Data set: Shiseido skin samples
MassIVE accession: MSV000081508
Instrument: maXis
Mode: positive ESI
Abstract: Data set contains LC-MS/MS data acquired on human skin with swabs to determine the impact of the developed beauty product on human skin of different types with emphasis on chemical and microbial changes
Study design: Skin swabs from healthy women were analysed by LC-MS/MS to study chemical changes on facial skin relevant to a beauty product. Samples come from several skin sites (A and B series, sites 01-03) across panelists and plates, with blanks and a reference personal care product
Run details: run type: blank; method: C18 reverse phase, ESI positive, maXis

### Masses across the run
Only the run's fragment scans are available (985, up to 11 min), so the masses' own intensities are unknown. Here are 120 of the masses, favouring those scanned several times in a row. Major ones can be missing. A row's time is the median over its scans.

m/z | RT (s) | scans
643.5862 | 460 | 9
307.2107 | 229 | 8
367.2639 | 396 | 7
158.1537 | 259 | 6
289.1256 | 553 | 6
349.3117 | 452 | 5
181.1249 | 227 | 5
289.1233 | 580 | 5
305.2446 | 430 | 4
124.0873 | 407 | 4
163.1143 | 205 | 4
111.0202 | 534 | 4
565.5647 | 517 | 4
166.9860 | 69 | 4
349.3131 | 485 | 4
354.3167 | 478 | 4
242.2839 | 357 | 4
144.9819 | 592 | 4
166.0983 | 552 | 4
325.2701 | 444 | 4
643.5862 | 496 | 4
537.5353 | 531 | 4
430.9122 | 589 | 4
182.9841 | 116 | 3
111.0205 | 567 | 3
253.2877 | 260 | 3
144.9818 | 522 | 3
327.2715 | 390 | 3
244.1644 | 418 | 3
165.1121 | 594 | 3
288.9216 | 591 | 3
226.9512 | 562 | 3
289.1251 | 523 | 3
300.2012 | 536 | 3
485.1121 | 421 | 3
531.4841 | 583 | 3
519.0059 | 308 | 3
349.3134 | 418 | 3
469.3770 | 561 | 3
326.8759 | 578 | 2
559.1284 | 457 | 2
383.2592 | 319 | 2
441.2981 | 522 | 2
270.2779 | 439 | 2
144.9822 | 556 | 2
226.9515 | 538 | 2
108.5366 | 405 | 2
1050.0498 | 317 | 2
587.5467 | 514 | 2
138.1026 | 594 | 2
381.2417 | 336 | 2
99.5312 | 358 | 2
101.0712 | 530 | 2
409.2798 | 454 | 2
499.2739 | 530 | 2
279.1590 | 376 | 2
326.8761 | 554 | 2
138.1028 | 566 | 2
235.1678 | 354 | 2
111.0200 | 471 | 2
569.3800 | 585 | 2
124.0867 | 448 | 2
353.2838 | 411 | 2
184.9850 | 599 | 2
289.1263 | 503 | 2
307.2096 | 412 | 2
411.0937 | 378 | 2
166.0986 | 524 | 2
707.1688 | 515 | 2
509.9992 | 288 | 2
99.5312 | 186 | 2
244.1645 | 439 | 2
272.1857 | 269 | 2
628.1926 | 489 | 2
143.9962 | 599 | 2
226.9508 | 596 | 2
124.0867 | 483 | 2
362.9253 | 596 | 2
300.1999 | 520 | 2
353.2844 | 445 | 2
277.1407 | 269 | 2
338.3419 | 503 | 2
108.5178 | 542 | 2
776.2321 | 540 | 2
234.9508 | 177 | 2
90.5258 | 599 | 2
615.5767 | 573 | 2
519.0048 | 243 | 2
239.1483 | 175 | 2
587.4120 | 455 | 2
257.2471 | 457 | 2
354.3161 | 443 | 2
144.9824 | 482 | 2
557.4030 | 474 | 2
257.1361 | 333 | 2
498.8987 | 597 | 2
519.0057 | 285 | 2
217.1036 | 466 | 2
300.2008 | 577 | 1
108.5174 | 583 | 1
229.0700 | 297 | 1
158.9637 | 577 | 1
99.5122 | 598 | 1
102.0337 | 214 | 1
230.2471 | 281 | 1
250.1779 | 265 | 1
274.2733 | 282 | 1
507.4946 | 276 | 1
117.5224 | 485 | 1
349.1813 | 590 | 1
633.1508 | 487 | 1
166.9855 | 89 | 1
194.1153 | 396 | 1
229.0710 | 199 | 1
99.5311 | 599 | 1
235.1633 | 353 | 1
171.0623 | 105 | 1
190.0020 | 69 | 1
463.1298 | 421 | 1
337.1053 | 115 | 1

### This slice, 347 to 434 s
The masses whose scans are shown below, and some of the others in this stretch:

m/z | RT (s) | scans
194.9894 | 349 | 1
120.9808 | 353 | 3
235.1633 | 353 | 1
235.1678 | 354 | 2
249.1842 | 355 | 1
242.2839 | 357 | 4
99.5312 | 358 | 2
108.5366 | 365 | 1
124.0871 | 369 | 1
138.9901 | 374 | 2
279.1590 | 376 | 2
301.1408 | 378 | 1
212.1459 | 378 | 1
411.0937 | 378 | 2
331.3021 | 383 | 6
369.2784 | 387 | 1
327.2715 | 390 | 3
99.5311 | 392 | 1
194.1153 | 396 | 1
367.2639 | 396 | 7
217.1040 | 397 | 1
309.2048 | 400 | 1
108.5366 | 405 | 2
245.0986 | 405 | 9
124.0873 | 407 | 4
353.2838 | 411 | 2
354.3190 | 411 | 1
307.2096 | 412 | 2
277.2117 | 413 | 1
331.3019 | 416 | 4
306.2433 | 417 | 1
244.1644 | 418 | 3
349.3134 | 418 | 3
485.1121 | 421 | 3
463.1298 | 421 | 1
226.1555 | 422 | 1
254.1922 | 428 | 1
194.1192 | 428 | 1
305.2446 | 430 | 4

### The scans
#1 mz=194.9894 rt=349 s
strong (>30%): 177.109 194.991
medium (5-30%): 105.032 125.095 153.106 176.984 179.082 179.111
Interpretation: Best ion formula, uncertain: C6H4NaO6+. A better scan would help confirm this.

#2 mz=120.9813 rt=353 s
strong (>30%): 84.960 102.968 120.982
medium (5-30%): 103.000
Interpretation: Reads as inorganic or metal-containing ion. A better scan would help confirm this.

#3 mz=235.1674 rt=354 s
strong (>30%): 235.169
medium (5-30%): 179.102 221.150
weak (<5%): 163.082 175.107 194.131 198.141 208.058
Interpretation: Ion formula C15H23O2+; adduct and structure open. A better scan would help confirm this.

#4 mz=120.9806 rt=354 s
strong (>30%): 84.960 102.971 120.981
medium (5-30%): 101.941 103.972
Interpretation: Likely calcium adduct ion: CaCH5O4+. A better scan would help confirm this.

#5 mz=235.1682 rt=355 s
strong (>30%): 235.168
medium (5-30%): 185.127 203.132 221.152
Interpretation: Ion formula C15H23O2+; adduct and structure open. A better scan would help confirm this.

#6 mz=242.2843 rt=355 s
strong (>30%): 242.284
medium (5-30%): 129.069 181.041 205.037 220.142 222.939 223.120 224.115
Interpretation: Best ion formula, uncertain: C16H36N+.

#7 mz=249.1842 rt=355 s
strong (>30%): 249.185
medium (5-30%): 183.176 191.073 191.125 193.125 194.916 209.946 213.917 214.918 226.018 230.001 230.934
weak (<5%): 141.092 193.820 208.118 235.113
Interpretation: Best ion formula, uncertain: C16H25O2+. A better scan would help confirm this.

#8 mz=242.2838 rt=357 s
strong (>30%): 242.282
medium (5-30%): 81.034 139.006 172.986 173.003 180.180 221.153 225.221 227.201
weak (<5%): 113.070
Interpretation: Best ion formula, uncertain: C16H36N+.

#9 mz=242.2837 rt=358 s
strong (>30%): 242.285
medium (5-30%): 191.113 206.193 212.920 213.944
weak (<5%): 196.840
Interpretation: Best ion formula, uncertain: C16H36N+.

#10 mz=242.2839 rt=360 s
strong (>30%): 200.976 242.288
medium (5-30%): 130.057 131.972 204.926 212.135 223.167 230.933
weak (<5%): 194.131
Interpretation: Best ion formula, uncertain: C16H36N+. Some main peaks are unassigned, so the spectrum may be mixed.

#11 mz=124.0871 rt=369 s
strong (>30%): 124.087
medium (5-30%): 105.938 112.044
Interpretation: Best ion formula, uncertain: C6H10N3+. A better scan would help confirm this.

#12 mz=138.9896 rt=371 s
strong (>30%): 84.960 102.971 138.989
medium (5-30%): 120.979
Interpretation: Likely calcium adduct ion: CaCH7O5+.

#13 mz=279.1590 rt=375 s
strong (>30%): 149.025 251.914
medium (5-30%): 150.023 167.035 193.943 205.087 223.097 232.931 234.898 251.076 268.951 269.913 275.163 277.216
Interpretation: C16H23O4+; most likely C16H22O4 as [M+H]+. No structure assigned. Some main peaks are unassigned, so the spectrum may be mixed.

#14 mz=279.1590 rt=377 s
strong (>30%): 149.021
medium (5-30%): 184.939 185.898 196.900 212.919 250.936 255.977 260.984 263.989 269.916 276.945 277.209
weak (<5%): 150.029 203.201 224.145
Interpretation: Ion formula C16H23O4+; adduct and structure open. A better scan would help confirm this. Some main peaks are unassigned, so the spectrum may be mixed.

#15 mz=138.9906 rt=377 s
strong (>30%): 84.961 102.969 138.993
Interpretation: Likely calcium adduct ion: CaCH7O5+. A better scan would help confirm this.

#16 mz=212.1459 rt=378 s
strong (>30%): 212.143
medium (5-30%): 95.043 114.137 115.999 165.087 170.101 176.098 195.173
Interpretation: Best ion formula, uncertain: C15H18N+. A better scan would help confirm this.

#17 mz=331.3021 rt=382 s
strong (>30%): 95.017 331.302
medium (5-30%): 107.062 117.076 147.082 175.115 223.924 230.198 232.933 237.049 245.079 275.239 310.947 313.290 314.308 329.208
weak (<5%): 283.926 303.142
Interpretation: Losses from the precursor: H2O to 313.290, C4H8 to 275.239.

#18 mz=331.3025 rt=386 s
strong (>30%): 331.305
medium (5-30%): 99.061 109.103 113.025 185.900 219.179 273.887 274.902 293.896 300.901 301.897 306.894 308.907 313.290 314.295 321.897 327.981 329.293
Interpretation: Losses from the precursor: H2O to 313.290. By mass alone: 113.025 C5H5O3+, 109.103 C8H13+.

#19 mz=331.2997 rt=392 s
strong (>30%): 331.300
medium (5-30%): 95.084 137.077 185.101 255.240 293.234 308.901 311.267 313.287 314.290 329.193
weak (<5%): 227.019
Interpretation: Losses from the precursor: H2O to 313.287. Formula candidates: C18H39N2O3+ 0.09.

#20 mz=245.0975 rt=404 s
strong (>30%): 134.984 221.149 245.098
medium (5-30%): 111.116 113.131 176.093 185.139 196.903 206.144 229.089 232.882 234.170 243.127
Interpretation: Unassigned.

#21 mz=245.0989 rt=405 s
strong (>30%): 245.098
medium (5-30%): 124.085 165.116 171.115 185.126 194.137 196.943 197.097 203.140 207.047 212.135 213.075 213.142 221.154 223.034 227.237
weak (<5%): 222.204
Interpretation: Losses from the precursor: CH4O to 213.075, CH4S to 197.097.

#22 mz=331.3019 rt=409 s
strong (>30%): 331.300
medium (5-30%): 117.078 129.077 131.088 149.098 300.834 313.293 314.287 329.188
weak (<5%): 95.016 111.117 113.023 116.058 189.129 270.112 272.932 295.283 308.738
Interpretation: Losses from the precursor: H2O to 313.293, 2 H2O to 295.283. By mass alone: 111.117 C8H15+.

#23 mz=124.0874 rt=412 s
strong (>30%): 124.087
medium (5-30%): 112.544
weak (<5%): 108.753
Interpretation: Best ion formula, uncertain: C6H10N3+. A better scan would help confirm this.

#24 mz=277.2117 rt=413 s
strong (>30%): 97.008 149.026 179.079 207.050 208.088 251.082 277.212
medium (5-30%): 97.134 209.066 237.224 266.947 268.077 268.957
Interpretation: Best ion formula, uncertain: C16H30NaO2+. Another ion of the same compound would help confirm this. Some main peaks are unassigned, so the spectrum may be mixed.

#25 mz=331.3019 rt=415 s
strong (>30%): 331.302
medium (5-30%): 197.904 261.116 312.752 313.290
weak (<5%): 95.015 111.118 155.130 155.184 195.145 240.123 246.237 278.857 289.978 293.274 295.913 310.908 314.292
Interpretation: Losses from the precursor: H2O to 313.290. By mass alone: 111.118 C8H15+.

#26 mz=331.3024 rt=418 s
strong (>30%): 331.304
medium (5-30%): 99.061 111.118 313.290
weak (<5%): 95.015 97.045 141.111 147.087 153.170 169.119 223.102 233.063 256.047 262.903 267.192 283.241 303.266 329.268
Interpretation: Losses from the precursor: H2O to 313.290. By mass alone: 111.118 C8H15+.

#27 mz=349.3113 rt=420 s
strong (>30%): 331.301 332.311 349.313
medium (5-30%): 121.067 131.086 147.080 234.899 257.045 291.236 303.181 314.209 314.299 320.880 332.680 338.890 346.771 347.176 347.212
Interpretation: Losses from the precursor: H2O to 331.301. Formula candidates: C23H41O2+ 0.77. If right, neutral C23H40O2, [M+H]+. Under C23H41O2+: peaks explained: 331.301 C23H39O+, 147.080 C10H11O+, 131.086 C10H11+.

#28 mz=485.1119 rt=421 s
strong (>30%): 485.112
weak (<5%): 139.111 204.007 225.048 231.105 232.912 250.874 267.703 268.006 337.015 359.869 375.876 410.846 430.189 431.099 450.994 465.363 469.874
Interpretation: Best ion formula, uncertain: C23H21F3N2NaO3S+. Another ion of the same compound would help confirm this.

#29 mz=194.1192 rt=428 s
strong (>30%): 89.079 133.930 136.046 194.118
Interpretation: Best ion formula, uncertain: C11H16NO2+. A better scan would help confirm this.

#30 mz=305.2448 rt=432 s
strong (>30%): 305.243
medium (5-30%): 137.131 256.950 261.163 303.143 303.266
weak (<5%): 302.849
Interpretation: Ion formula C18H34NaO2+; adduct and structure open. Another ion of the same compound would help confirm this.

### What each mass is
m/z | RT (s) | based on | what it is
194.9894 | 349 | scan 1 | tentatively C6H4NaO6+
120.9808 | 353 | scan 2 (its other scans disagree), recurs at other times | probably an inorganic or metal-containing ion (perhaps background, or a peak's tail)
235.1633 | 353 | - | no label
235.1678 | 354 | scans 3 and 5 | probably C15H23O2+
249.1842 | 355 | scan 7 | tentatively C16H25O2+
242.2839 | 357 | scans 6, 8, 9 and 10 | tentatively C16H36N+
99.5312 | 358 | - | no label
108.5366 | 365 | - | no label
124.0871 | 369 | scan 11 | tentatively C6H10N3+
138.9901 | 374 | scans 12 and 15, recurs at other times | probably a calcium adduct ion (perhaps background, or a peak's tail)
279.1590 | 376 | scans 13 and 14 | probably C16H22O4 [M+H]+ (the spectrum may be mixed)
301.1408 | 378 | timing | probably [M+Na]+ of the molecule that gives 279.1590 (C16H22O4)
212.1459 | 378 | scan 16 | tentatively C15H18N+
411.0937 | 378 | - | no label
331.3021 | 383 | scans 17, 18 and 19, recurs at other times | no label (perhaps background, or a peak's tail)
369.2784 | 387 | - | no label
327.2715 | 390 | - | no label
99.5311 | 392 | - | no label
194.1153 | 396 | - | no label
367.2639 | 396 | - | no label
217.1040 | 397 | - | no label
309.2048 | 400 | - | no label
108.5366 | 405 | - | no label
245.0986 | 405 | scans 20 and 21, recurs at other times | no label (perhaps background, or a peak's tail)
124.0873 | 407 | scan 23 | tentatively C6H10N3+
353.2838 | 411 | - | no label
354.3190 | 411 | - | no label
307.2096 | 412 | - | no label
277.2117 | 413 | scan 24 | tentatively C16H30NaO2+ (the spectrum may be mixed)
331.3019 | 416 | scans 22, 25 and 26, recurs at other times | no label (perhaps background, or a peak's tail)
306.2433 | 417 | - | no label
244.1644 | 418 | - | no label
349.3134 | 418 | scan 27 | no label
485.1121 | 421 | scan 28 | tentatively C23H21F3N2NaO3S+
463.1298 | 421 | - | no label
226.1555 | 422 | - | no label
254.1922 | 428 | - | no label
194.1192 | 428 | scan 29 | tentatively C11H16NO2+
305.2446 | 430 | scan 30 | probably C18H34NaO2+

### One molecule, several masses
- At 376 s, 2 masses probably come from one molecule, C16H22O4: 279.1590 [M+H]+ and 301.1408 [M+Na]+.